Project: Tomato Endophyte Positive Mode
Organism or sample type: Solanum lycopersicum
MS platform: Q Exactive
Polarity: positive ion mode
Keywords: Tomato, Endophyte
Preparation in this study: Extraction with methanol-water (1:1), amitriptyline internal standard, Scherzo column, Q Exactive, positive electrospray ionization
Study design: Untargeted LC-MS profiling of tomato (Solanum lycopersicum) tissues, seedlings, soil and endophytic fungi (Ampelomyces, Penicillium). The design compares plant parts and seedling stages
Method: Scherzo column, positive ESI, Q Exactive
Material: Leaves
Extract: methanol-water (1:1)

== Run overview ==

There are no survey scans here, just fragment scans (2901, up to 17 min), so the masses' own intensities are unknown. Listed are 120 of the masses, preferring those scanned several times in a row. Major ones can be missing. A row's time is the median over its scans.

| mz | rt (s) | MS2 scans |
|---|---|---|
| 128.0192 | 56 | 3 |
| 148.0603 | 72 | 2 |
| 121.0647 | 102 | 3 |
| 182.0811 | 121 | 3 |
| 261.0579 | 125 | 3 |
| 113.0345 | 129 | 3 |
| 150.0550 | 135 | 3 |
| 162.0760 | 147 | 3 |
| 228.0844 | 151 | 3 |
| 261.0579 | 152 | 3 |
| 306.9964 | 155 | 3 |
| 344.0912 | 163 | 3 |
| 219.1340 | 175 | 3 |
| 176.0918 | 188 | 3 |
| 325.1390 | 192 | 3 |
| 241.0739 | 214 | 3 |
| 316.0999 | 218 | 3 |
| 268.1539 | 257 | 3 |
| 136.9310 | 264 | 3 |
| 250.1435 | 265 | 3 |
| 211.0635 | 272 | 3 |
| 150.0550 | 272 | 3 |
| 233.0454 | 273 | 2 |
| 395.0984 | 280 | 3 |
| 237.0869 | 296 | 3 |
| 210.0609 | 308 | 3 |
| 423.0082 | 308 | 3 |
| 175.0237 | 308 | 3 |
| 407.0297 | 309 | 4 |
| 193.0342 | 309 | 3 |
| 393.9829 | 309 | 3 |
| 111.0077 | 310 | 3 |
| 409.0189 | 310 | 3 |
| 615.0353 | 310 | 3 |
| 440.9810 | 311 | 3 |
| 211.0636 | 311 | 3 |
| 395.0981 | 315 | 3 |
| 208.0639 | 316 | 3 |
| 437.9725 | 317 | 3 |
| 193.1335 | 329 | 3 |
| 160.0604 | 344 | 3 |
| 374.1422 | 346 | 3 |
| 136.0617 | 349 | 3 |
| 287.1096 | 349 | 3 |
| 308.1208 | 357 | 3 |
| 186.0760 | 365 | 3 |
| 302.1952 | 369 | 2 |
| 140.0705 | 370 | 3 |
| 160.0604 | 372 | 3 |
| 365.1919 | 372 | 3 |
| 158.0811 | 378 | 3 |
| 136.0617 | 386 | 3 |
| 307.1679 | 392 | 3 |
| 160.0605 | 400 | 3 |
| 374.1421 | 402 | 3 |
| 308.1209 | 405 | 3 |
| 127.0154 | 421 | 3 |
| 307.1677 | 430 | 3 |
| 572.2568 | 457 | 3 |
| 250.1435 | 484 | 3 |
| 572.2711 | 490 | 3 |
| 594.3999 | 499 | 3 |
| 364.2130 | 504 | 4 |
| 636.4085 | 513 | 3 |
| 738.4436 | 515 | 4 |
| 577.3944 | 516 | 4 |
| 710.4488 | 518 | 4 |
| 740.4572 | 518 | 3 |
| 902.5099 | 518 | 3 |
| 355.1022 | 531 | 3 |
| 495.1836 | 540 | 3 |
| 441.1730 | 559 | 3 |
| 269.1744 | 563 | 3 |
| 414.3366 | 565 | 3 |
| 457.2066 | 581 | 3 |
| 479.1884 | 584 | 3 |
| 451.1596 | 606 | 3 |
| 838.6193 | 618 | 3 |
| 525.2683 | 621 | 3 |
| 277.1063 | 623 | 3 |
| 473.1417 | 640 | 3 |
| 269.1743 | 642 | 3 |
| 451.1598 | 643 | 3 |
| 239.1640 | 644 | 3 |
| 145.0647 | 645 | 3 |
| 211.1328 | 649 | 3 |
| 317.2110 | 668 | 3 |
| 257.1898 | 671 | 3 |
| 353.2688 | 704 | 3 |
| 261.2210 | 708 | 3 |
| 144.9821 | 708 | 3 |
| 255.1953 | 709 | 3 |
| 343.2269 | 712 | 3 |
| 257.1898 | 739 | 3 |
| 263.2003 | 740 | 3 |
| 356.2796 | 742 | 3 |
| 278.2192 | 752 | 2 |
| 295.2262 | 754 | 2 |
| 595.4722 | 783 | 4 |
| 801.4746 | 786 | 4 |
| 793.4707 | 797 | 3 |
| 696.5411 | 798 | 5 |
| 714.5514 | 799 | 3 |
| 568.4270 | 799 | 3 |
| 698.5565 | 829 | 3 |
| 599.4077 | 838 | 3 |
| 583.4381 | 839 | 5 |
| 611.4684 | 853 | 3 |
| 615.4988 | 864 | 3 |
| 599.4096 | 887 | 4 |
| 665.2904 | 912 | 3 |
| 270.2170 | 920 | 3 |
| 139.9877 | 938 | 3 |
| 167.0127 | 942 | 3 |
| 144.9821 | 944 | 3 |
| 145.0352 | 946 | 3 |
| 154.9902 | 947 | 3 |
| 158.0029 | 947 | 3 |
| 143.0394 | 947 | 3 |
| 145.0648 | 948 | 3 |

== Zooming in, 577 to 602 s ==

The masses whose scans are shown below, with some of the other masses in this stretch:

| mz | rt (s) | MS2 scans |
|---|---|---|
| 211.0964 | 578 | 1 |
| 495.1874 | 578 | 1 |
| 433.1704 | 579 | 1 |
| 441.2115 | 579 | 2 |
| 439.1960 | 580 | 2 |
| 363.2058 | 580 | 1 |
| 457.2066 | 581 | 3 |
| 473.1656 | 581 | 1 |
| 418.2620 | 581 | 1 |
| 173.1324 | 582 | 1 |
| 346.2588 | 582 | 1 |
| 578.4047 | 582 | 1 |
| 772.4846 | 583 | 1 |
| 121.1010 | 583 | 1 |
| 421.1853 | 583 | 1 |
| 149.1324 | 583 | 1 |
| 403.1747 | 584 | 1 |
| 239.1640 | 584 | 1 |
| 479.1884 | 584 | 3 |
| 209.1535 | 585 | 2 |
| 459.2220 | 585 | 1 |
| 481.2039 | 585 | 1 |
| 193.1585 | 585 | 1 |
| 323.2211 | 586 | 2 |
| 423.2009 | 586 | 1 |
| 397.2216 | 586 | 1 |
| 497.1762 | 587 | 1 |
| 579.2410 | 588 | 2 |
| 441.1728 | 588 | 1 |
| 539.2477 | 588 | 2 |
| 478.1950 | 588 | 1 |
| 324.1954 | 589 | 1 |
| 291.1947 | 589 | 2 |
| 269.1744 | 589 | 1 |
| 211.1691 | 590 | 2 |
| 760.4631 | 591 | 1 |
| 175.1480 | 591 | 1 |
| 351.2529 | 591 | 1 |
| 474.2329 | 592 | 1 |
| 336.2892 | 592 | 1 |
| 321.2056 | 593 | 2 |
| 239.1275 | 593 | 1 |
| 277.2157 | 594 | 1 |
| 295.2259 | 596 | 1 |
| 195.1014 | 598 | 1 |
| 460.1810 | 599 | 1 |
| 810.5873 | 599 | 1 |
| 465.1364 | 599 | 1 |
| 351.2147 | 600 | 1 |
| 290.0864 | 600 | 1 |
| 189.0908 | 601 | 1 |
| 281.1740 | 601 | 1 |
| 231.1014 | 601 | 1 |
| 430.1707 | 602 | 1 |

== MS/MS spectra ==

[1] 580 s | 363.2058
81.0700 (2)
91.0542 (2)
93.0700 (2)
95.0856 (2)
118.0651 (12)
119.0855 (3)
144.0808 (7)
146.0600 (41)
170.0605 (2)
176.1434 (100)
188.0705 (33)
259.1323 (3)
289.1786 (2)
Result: Best ion formula, uncertain: C23H27N2O2+. Confidence 0.83.
Peak formulas, by exact mass: 188.0705: C11H10NO2+ (loss of C12H17N); 176.1434: C12H18N+ (loss of C11H9NO2); 146.0600: C9H8NO+; 144.0808: C10H10N+; 118.0651: C8H8N+

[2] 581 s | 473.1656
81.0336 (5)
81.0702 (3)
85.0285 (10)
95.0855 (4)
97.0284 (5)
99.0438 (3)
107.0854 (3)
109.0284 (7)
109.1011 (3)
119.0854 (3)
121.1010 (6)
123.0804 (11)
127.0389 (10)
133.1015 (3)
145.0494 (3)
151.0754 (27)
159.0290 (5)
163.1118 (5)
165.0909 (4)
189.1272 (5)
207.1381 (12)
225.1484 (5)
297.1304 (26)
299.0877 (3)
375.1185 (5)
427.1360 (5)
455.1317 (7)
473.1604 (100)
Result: Small ions: 163.1118 C11H15O+, 159.0290 C6H7O5+, 133.1015 C10H13+, 127.0389 C6H7O3+, 123.0804 C8H11O+, 121.1010 C9H13+, 119.0854 C9H11+, 109.1011 C8H13+, 109.0284 C6H5O2+, 107.0854 C8H11+, 99.0438 C5H7O2+, 97.0284 C5H5O2+, 95.0855 C7H11+, 85.0285 C4H5O2+, 81.0702 C6H9+, 81.0336 C5H5O+.

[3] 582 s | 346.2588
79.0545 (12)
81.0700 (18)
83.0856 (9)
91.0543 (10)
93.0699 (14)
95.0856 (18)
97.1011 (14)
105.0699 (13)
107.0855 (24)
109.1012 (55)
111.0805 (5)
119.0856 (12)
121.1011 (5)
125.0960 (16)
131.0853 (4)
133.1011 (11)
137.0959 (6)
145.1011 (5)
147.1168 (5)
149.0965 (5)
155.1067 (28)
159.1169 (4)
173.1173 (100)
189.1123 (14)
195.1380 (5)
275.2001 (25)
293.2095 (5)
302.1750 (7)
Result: Composition C18H36NO5+; not identified further. Confidence 1.00.
Peak formulas, by exact mass: 275.2001: C18H27O2+; 189.1123: C9H17O4+ (loss of C9H19NO); 173.1173: C9H17O3+ (loss of C9H19NO2); 159.1169: C12H15+; 155.1067: C9H15O2+ (loss of C9H21NO3); 149.0965: C10H13O+; 147.1168: C11H15+; 145.1011: C11H13+; 137.0959: C9H13O+; 133.1011: C10H13+; 131.0853: C10H11+; 125.0960: C8H13O+; 121.1011: C9H13+; 119.0856: C9H11+; 111.0805: C7H11O+; 109.1012: C8H13+; 107.0855: C8H11+; 105.0699: C8H9+; 97.1011: C7H13+; 95.0856: C7H11+; 93.0699: C7H9+; 91.0543: C7H7+; 83.0856: C6H11+; 81.0700: C6H9+; 79.0545: C6H7+

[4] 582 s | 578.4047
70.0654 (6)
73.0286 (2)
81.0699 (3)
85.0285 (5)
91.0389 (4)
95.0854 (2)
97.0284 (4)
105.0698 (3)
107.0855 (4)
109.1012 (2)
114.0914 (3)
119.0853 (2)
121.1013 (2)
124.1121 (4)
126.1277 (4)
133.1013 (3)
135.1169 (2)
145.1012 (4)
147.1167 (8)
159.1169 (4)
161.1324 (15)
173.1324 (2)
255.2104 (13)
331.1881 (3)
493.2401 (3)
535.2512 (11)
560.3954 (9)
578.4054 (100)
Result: Ion C33H56NO7+, likely [M+H]+ of C33H55NO7; structure open. Confidence 0.97.
Possible structures for C33H55NO7 [M+H]+ (probability): CC1CCC2(NC1)OC1CC3C4CCC5CC(OC6OC(CO)C(O)C(O)C6O)CCC5(C)C4CCC3(C)C1C2C, p=46%; none of these, p=54%
Peak formulas, by exact mass: 578.4054: C33H56NO7+ (precursor); 560.3954: C33H54NO6+ (loss of H2O); 255.2104: C19H27+; 173.1324: C13H17+; 161.1324: C12H17+; 159.1169: C12H15+; 147.1167: C11H15+; 145.1012: C11H13+; 135.1169: C10H15+; 133.1013: C10H13+; 126.1277: C8H16N+; 124.1121: C8H14N+; 121.1013: C9H13+; 119.0853: C9H11+; 114.0914: C6H12NO+; 109.1012: C8H13+; 107.0855: C8H11+; 105.0698: C8H9+; 97.0284: C5H5O2+; 95.0854: C7H11+; 91.0389: C3H7O3+; 85.0285: C4H5O2+; 81.0699: C6H9+; 73.0286: C3H5O2+; 70.0654: C4H8N+

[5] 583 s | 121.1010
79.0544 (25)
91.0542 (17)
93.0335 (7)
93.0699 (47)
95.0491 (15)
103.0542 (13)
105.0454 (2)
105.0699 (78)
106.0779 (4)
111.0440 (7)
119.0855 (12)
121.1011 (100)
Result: Composition C9H13+; not identified further. Confidence 1.00.
Peak formulas, by exact mass: 121.1011: C9H13+ (precursor); 105.0699: C8H9+ (loss of CH4); 93.0699: C7H9+ (loss of C2H4); 91.0542: C7H7+ (loss of C2H6); 79.0544: C6H7+ (loss of C3H6)

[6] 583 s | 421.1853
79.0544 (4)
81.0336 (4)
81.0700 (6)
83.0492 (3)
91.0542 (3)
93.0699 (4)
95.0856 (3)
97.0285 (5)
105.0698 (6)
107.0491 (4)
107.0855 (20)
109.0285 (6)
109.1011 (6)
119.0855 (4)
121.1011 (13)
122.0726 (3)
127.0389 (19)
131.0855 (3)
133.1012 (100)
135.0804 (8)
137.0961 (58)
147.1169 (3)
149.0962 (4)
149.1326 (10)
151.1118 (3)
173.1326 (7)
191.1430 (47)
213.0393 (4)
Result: Composition C22H29O8+; not identified further. Confidence 0.93.
Peak formulas, by exact mass: 213.0393: C9H9O6+; 191.1430: C13H19O+; 173.1326: C13H17+; 149.1326: C11H17+; 149.0962: C10H13O+; 137.0961: C9H13O+; 135.0804: C9H11O+; 133.1012: C10H13+; 127.0389: C6H7O3+; 121.1011: C9H13+; 109.1011: C8H13+; 109.0285: C6H5O2+; 107.0855: C8H11+; 105.0698: C8H9+; 97.0285: C5H5O2+; 81.0700: C6H9+; 81.0336: C5H5O+; 79.0544: C6H7+

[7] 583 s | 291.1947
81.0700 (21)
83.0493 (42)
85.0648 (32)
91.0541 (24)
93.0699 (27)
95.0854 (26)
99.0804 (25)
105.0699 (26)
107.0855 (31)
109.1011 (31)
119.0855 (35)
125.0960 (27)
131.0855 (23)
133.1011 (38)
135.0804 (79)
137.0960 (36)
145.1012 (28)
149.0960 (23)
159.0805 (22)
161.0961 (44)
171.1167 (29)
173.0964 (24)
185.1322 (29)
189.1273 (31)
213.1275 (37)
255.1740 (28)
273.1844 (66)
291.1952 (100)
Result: Composition C18H27O3+; not identified further. Confidence 1.00.
Peak formulas, by exact mass: 291.1952: C18H27O3+ (precursor); 273.1844: C18H25O2+ (loss of H2O); 255.1740: C18H23O+ (loss of 2 H2O); 213.1275: C15H17O+; 189.1273: C13H17O+ (loss of C5H10O2); 185.1322: C14H17+ (loss of C4H10O3); 173.0964: C12H13O+ (loss of C6H14O2); 171.1167: C13H15+ (loss of C5H12O3); 161.0961: C11H13O+ (loss of C7H14O2); 159.0805: C11H11O+ (loss of C7H16O2); 149.0960: C10H13O+ (loss of C8H14O2); 145.1012: C11H13+ (loss of C7H14O3); 137.0960: C9H13O+ (loss of C9H14O2); 135.0804: C9H11O+ (loss of C9H16O2); 133.1011: C10H13+ (loss of C8H14O3); 131.0855: C10H11+ (loss of C8H16O3); 125.0960: C8H13O+ (loss of C10H14O2); 119.0855: C9H11+ (loss of C9H16O3); 109.1011: C8H13+ (loss of C10H14O3); 107.0855: C8H11+ (loss of C10H16O3); 105.0699: C8H9+ (loss of C10H18O3); 99.0804: C6H11O+ (loss of C12H16O2); 95.0854: C7H11+ (loss of C11H16O3); 93.0699: C7H9+ (loss of C11H18O3); 91.0541: C7H7+; 85.0648: C5H9O+; 83.0493: C5H7O+; 81.0700: C6H9+

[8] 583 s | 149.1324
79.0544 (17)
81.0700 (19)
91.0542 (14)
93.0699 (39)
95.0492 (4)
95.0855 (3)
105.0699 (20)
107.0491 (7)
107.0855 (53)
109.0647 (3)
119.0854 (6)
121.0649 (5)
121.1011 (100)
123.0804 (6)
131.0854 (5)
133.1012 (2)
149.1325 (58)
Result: Composition C11H17+; not identified further. Confidence 1.00.
Peak formulas, by exact mass: 149.1325: C11H17+ (precursor); 121.1011: C9H13+ (loss of C2H4); 119.0854: C9H11+ (loss of C2H6); 107.0855: C8H11+ (loss of C3H6); 105.0699: C8H9+ (loss of C3H8); 93.0699: C7H9+ (loss of C4H8); 91.0542: C7H7+ (loss of C4H10); 81.0700: C6H9+ (loss of C5H8); 79.0544: C6H7+ (loss of C5H10)

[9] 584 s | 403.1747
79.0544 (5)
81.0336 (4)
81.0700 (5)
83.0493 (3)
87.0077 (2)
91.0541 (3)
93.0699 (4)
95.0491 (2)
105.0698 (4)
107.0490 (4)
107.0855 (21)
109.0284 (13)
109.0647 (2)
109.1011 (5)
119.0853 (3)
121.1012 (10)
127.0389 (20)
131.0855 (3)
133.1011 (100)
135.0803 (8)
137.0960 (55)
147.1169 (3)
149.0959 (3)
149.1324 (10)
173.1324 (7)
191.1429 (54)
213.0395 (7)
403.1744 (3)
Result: Ion C22H27O7+, likely [M+H]+ of C22H26O7; structure open. Confidence 0.81.
Peak formulas, by exact mass: 403.1744: C22H27O7+ (precursor); 213.0395: C9H9O6+ (loss of C13H18O); 191.1429: C13H19O+; 173.1324: C13H17+; 149.1324: C11H17+; 137.0960: C9H13O+; 135.0803: C9H11O+; 133.1011: C10H13+; 127.0389: C6H7O3+; 121.1012: C9H13+; 109.1011: C8H13+; 109.0284: C6H5O2+; 107.0855: C8H11+; 107.0490: C7H7O+; 105.0698: C8H9+; 93.0699: C7H9+; 81.0700: C6H9+; 81.0336: C5H5O+; 79.0544: C6H7+

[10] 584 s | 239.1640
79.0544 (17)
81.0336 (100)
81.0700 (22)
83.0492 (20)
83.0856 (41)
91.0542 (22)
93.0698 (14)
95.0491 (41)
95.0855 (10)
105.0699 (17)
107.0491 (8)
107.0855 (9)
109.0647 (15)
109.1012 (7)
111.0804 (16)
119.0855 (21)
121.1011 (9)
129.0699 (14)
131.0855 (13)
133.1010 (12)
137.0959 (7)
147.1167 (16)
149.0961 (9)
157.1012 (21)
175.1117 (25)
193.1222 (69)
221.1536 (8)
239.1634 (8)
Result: Ion C14H23O3+, likely [M+H]+ of C14H22O3; structure open. Confidence 0.99.
Possible structures for C14H22O3 [M+H]+ (probability): CCOC(=O)CCCCCCCc1ccco1 (in silico), p=13%; ethyl 7-(2-oxocyclopent-3-en-1-yl)heptanoate, CCOC(=O)CCCCCCC1CC=CC1=O, p=3%; none of these, p=84%
Peak formulas, by exact mass: 239.1634: C14H23O3+ (precursor); 221.1536: C14H21O2+ (loss of H2O); 193.1222: C12H17O2+ (loss of C2H6O); 175.1117: C12H15O+; 157.1012: C12H13+; 149.0961: C10H13O+ (loss of C4H10O2); 147.1167: C11H15+ (loss of C3H8O3); 137.0959: C9H13O+ (loss of C5H10O2); 133.1010: C10H13+ (loss of C4H10O3); 131.0855: C10H11+; 129.0699: C10H9+; 121.1011: C9H13+ (loss of C5H10O3); 119.0855: C9H11+ (loss of C5H12O3); 111.0804: C7H11O+ (loss of C7H12O2); 109.1012: C8H13+ (loss of C6H10O3); 109.0647: C7H9O+ (loss of C7H14O2); 107.0855: C8H11+ (loss of C6H12O3); 107.0491: C7H7O+ (loss of C7H16O2); 105.0699: C8H9+ (loss of C6H14O3); 95.0855: C7H11+ (loss of C7H12O3); 95.0491: C6H7O+ (loss of C8H16O2); 93.0698: C7H9+ (loss of C7H14O3); 91.0542: C7H7+ (loss of C7H16O3); 83.0856: C6H11+ (loss of C8H12O3); 83.0492: C5H7O+ (loss of C9H16O2); 81.0700: C6H9+ (loss of C8H14O3); 81.0336: C5H5O+ (loss of C9H18O2); 79.0544: C6H7+ (loss of C8H16O3)

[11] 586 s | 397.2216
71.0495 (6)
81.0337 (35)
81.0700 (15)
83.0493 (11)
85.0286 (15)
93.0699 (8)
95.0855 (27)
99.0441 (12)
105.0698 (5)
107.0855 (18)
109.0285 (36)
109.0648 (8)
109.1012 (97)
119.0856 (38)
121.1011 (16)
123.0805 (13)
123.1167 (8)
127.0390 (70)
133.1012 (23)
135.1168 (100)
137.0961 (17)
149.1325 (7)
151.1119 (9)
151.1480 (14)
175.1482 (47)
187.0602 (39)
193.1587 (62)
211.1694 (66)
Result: Ion C21H33O7+, likely [M+H]+ of C21H32O7; structure open. Confidence 0.78.
Peak formulas, by exact mass: 211.1694: C13H23O2+ (loss of C8H10O5); 193.1587: C13H21O+; 187.0602: C8H11O5+; 175.1482: C13H19+; 151.1480: C11H19+; 151.1119: C10H15O+; 149.1325: C11H17+; 137.0961: C9H13O+; 135.1168: C10H15+; 133.1012: C10H13+; 127.0390: C6H7O3+; 123.1167: C9H15+; 123.0805: C8H11O+; 121.1011: C9H13+; 119.0856: C9H11+; 109.1012: C8H13+; 109.0648: C7H9O+; 109.0285: C6H5O2+; 107.0855: C8H11+; 105.0698: C8H9+; 99.0441: C5H7O2+; 95.0855: C7H11+; 93.0699: C7H9+; 85.0286: C4H5O2+; 83.0493: C5H7O+; 81.0700: C6H9+; 81.0337: C5H5O+; 71.0495: C4H7O+

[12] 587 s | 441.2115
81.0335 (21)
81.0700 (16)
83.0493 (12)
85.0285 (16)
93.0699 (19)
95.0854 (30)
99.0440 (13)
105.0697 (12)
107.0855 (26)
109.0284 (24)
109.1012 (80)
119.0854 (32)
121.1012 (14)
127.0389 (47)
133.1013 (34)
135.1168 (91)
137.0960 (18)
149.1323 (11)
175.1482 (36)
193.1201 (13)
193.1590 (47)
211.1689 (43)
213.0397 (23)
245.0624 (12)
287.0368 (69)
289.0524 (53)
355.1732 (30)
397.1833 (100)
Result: Composition C22H33O9+; not identified further. This scan alone may not settle the call. Confidence 0.96.
Peak formulas, by exact mass: 213.0397: C9H9O6+; 211.1689: C13H23O2+; 193.1590: C13H21O+; 175.1482: C13H19+; 149.1323: C11H17+; 137.0960: C9H13O+; 135.1168: C10H15+; 133.1013: C10H13+; 127.0389: C6H7O3+; 121.1012: C9H13+; 119.0854: C9H11+; 109.1012: C8H13+; 109.0284: C6H5O2+; 107.0855: C8H11+; 105.0697: C8H9+; 99.0440: C5H7O2+; 95.0854: C7H11+; 93.0699: C7H9+; 85.0285: C4H5O2+; 83.0493: C5H7O+; 81.0700: C6H9+; 81.0335: C5H5O+

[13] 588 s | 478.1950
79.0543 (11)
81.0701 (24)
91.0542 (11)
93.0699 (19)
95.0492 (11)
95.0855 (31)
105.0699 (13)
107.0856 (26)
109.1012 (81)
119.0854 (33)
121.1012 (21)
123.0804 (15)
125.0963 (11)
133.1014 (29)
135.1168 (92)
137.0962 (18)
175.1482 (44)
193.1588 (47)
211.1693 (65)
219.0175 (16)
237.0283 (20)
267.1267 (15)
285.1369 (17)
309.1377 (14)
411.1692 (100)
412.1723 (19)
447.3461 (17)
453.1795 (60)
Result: Small ions: 137.0962 C9H13O+, 135.1168 C10H15+, 133.1014 C10H13+, 125.0963 C8H13O+, 123.0804 C8H11O+, 121.1012 C9H13+, 119.0854 C9H11+, 109.1012 C8H13+, 107.0856 C8H11+, 105.0699 C8H9+, 95.0855 C7H11+, 95.0492 C6H7O+, 93.0699 C7H9+, 91.0542 C7H7+, 81.0701 C6H9+, 79.0543 C6H7+.

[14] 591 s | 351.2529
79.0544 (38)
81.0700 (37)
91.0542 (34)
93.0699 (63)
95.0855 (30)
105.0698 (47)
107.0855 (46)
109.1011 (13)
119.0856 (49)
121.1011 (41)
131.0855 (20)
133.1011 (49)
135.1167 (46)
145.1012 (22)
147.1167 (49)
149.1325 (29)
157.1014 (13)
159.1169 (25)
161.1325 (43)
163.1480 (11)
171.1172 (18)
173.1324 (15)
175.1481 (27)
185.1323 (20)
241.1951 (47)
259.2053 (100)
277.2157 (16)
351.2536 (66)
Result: Ion C21H35O4+, likely [M+H]+ of C21H34O4; structure open. Confidence 0.93.
Peak formulas, by exact mass: 351.2536: C21H35O4+ (precursor); 277.2157: C18H29O2+ (loss of C3H6O2); 259.2053: C18H27O+ (loss of C3H8O3); 241.1951: C18H25+; 185.1323: C14H17+; 175.1481: C13H19+ (loss of C8H16O4); 173.1324: C13H17+ (loss of C8H18O4); 171.1172: C13H15+; 163.1480: C12H19+ (loss of C9H16O4); 161.1325: C12H17+ (loss of C9H18O4); 159.1169: C12H15+ (loss of C9H20O4); 157.1014: C12H13+; 149.1325: C11H17+; 147.1167: C11H15+; 145.1012: C11H13+; 135.1167: C10H15+; 133.1011: C10H13+; 131.0855: C10H11+; 121.1011: C9H13+; 119.0856: C9H11+; 109.1011: C8H13+; 107.0855: C8H11+; 105.0698: C8H9+; 95.0855: C7H11+; 93.0699: C7H9+; 91.0542: C7H7+; 81.0700: C6H9+; 79.0544: C6H7+

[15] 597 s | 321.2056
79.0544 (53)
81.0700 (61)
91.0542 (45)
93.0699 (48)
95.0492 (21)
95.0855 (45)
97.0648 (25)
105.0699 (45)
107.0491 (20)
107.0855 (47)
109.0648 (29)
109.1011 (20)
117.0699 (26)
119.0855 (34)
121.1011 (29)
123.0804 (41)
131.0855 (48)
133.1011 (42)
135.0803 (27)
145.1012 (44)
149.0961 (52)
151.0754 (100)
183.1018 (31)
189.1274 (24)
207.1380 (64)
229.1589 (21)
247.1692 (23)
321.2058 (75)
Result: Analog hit: FA 18:4;O | [M+H-H2O]+ | delta +46.0055 | +CH2O2. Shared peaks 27, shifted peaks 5. That gives C19H29O4+. The scaffold is a hypothesis.
Peak formulas, by exact mass: 321.2058: C19H29O4+ (precursor); 207.1380: C13H19O2+ (loss of C6H10O2); 183.1018: C10H15O3+ (loss of C9H14O); 151.0754: C9H11O2+ (loss of C10H18O2); 149.0961: C10H13O+ (loss of C9H16O3); 145.1012: C11H13+ (loss of C8H16O4); 135.0803: C9H11O+ (loss of C10H18O3); 133.1011: C10H13+ (loss of C9H16O4); 131.0855: C10H11+ (loss of C9H18O4); 123.0804: C8H11O+ (loss of C11H18O3); 121.1011: C9H13+; 119.0855: C9H11+; 117.0699: C9H9+; 109.1011: C8H13+; 109.0648: C7H9O+; 107.0855: C8H11+; 107.0491: C7H7O+; 105.0699: C8H9+; 97.0648: C6H9O+; 95.0855: C7H11+; 95.0492: C6H7O+; 93.0699: C7H9+; 91.0542: C7H7+; 81.0700: C6H9+; 79.0544: C6H7+

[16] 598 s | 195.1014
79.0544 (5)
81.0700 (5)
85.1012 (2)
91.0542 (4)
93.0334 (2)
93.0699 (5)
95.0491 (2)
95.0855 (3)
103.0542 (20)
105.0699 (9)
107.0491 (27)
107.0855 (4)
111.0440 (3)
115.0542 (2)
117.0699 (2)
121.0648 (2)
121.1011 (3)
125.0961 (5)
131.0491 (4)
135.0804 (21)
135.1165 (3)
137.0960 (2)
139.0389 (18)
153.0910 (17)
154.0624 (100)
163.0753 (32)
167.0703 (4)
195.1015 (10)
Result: Composition C11H15O3+; not identified further. Confidence 1.00.
Peak formulas, by exact mass: 195.1015: C11H15O3+ (precursor); 163.0753: C10H11O2+ (loss of CH4O); 154.0624: C8H10O3+•; 153.0910: C9H13O2+ (loss of C2H2O); 139.0389: C7H7O3+ (loss of C4H8); 135.0804: C9H11O+ (loss of C2H4O2); 131.0491: C9H7O+; 125.0961: C8H13O+ (loss of C3H2O2); 107.0855: C8H11+ (loss of C3H4O3); 107.0491: C7H7O+ (loss of C4H8O2); 105.0699: C8H9+ (loss of C3H6O3); 103.0542: C8H7+ (loss of C3H8O3); 93.0699: C7H9+ (loss of C4H6O3); 91.0542: C7H7+ (loss of C4H8O3); 81.0700: C6H9+ (loss of C5H6O3); 79.0544: C6H7+ (loss of C5H8O3)

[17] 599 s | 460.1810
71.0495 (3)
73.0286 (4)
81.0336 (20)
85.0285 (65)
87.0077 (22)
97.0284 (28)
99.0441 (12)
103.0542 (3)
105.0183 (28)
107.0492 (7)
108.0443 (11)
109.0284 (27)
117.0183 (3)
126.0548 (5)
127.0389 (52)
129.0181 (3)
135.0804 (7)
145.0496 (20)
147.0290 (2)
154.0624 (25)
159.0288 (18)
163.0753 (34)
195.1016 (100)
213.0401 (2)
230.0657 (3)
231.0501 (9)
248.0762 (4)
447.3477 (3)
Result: Ion C20H30NO11+, likely [M+NH4]+ of C20H26O11; structure open. Confidence 1.00.
Possible structures for C20H26O11 [M+NH4]+ (probability): C=CCc1cc(OC)c(OC2OC(COC(=O)CC(=O)O)C(O)C(O)C2O)c(OC)c1 (in silico), p=11%; none of these, p=89%
Peak formulas, by exact mass: 248.0762: C9H14NO7+; 231.0501: C9H11O7+; 195.1016: C11H15O3+; 163.0753: C10H11O2+; 159.0288: C6H7O5+; 154.0624: C8H10O3+•; 145.0496: C6H9O4+; 135.0804: C9H11O+; 127.0389: C6H7O3+; 109.0284: C6H5O2+; 107.0492: C7H7O+; 105.0183: C3H5O4+; 99.0441: C5H7O2+; 97.0284: C5H5O2+; 87.0077: C3H3O3+; 85.0285: C4H5O2+; 81.0336: C5H5O+

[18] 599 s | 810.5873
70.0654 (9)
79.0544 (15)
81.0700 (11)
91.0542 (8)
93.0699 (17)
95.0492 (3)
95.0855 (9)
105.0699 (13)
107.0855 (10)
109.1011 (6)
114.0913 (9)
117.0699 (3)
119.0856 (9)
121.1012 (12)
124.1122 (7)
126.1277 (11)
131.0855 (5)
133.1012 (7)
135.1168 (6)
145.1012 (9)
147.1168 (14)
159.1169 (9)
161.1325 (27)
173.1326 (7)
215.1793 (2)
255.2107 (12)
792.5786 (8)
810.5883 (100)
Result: Neutral losses: H2O to 792.5786. Small ions: 173.1326 C13H17+, 161.1325 C12H17+, 159.1169 C12H15+, 147.1168 C11H15+, 145.1012 C11H13+, 135.1168 C10H15+, 133.1012 C10H13+, 131.0855 C10H11+, 126.1277 C8H16N+, 124.1122 C8H14N+, 121.1012 C9H13+, 119.0856 C9H11+, 117.0699 C9H9+, 114.0913 C6H12NO+, 109.1011 C8H13+, 107.0855 C8H11+, 105.0699 C8H9+, 95.0855 C7H11+, 95.0492 C6H7O+, 93.0699 C7H9+, 91.0542 C7H7+, 81.0700 C6H9+, 79.0544 C6H7+, 70.0654 C4H8N+. Commonly read as 91.0542 (benzyl or tropylium), 70.0654 (proline immonium), though other structures fit.

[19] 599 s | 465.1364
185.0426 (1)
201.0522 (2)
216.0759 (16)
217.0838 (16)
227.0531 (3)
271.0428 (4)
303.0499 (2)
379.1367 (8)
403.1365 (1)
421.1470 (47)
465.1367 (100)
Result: Appears at about the same time as scan 17, and the two masses fit one molecule, C20H26O11, as [M+NH4]+ there and [M+Na]+ here. So this ion is probably C20H26NaO11+.
Possible structures for C20H26O11 [M+Na]+ (probability): CC=Cc1cc(OC)c(OC2OC(COC(=O)CC(=O)O)C(O)C(O)C2O)c(OC)c1 (in silico), p=18%; none of these, p=82%
Peak formulas, by exact mass: 465.1367: C20H26NaO11+ (precursor); 421.1470: C19H26NaO9+ (loss of CO2); 379.1367: C17H24NaO8+ (loss of C3H2O3); 271.0428: C9H12NaO8+ (loss of C11H14O3); 227.0531: C8H12NaO6+; 217.0838: C11H14NaO3+; 216.0759: C11H13NaO3+•; 201.0522: C10H10NaO3+

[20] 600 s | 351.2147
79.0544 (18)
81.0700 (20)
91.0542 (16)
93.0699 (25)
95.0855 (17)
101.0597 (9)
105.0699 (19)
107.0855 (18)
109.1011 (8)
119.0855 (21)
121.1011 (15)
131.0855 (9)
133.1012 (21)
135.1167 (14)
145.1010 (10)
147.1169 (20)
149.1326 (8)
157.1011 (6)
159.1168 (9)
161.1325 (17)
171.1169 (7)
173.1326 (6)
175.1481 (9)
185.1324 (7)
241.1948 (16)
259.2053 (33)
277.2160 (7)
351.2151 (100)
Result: Best ion formula, uncertain: C20H31O5+. This scan alone may not settle the call. Confidence 0.83.
Peak formulas, by exact mass: 351.2151: C20H31O5+ (precursor); 277.2160: C18H29O2+ (loss of C2H2O3); 259.2053: C18H27O+ (loss of C2H4O4); 241.1948: C18H25+ (loss of C2H6O5); 185.1324: C14H17+ (loss of C6H14O5); 175.1481: C13H19+ (loss of C7H12O5); 173.1326: C13H17+ (loss of C7H14O5); 171.1169: C13H15+ (loss of C7H16O5); 161.1325: C12H17+ (loss of C8H14O5); 159.1168: C12H15+ (loss of C8H16O5); 157.1011: C12H13+ (loss of C8H18O5); 149.1326: C11H17+; 147.1169: C11H15+; 145.1010: C11H13+; 135.1167: C10H15+; 133.1012: C10H13+; 131.0855: C10H11+; 121.1011: C9H13+; 119.0855: C9H11+; 109.1011: C8H13+; 107.0855: C8H11+; 105.0699: C8H9+; 101.0597: C5H9O2+; 95.0855: C7H11+; 93.0699: C7H9+; 91.0542: C7H7+; 81.0700: C6H9+; 79.0544: C6H7+

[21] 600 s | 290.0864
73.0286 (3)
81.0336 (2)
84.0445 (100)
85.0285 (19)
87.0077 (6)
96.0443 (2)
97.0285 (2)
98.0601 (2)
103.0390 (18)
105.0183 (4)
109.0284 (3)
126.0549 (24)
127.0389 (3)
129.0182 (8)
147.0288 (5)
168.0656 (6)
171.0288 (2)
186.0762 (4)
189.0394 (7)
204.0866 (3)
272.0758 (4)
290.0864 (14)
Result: Composition C11H16NO8+; not identified further. Confidence 0.98.
Peak formulas, by exact mass: 290.0864: C11H16NO8+ (precursor); 189.0394: C7H9O6+ (loss of C4H7NO2); 168.0656: C8H10NO3+ (loss of C3H6O5); 147.0288: C5H7O5+ (loss of C6H9NO3); 129.0182: C5H5O4+ (loss of C6H11NO4); 126.0549: C6H8NO2+ (loss of C5H8O6); 103.0390: C4H7O3+ (loss of C7H9NO5); 87.0077: C3H3O3+; 85.0285: C4H5O2+; 84.0445: C4H6NO+

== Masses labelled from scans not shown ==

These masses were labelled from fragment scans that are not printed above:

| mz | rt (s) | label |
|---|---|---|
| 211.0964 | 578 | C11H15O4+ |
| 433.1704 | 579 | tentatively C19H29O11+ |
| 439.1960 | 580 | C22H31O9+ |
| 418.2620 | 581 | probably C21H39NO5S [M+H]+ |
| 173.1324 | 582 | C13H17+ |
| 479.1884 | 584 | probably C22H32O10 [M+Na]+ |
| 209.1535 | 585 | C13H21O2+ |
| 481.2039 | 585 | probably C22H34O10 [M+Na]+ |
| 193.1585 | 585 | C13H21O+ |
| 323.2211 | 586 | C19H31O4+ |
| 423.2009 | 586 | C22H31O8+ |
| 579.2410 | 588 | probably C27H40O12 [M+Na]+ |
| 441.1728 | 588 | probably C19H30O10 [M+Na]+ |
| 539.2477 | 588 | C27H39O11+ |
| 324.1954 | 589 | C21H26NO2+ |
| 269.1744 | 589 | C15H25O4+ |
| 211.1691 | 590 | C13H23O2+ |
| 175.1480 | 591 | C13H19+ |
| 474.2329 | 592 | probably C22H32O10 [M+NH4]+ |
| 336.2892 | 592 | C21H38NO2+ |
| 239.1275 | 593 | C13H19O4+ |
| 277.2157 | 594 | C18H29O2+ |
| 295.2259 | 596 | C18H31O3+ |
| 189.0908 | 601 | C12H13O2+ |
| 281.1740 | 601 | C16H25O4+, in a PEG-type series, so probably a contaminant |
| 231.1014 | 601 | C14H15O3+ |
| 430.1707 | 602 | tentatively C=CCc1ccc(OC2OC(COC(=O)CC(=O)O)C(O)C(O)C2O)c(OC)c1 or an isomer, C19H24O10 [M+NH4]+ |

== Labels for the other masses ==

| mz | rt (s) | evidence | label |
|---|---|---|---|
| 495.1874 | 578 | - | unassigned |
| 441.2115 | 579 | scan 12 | probably C22H33O9+ |
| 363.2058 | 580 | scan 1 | tentatively C23H27N2O2+ |
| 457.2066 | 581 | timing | probably [M+H]+ of the molecule that gives 479.1884 (C22H32O10) |
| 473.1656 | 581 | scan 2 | unassigned |
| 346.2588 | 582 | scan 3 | C18H36NO5+ |
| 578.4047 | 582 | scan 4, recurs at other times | probably C33H55NO7 [M+H]+ (perhaps background, or a peak's tail) |
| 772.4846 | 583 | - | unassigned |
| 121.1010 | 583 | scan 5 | C9H13+ |
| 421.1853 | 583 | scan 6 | C22H29O8+ |
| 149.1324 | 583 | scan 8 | C11H17+ |
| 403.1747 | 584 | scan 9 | probably C22H26O7 [M+H]+ |
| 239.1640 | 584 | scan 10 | probably C14H22O3 [M+H]+ |
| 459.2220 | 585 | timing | probably [M+H]+ of the molecule that gives 481.2039 (C22H34O10) |
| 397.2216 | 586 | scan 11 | probably C21H32O7 [M+H]+ |
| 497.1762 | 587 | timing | probably [M+K]+ of the molecule that gives 481.2039 (C22H34O10) |
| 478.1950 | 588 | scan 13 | unassigned |
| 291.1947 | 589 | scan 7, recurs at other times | C18H27O3+ (perhaps background, or a peak's tail) |
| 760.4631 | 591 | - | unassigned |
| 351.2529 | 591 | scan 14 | probably C21H34O4 [M+H]+ |
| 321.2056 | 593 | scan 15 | C19H29O4+ |
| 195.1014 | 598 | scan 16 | C11H15O3+ |
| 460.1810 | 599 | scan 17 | probably C20H26O11 [M+NH4]+ |
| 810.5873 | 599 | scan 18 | unassigned |
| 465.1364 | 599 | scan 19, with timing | probably [M+Na]+ of the molecule that gives 460.1810 (C20H26O11) |
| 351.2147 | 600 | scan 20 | tentatively C20H31O5+ |
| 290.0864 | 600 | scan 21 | C11H16NO8+ |

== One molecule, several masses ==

- At 584 s, 2 masses probably come from one molecule, C22H32O10: 479.1884 [M+Na]+ and 457.2066 [M+H]+.
- At 585 s, 3 masses probably come from one molecule, C22H34O10: 481.2039 [M+Na]+, 459.2220 [M+H]+ and 497.1762 [M+K]+.
- At 599 s, 2 masses probably come from one molecule, C20H26O11: 460.1810 [M+NH4]+ and 465.1364 [M+Na]+.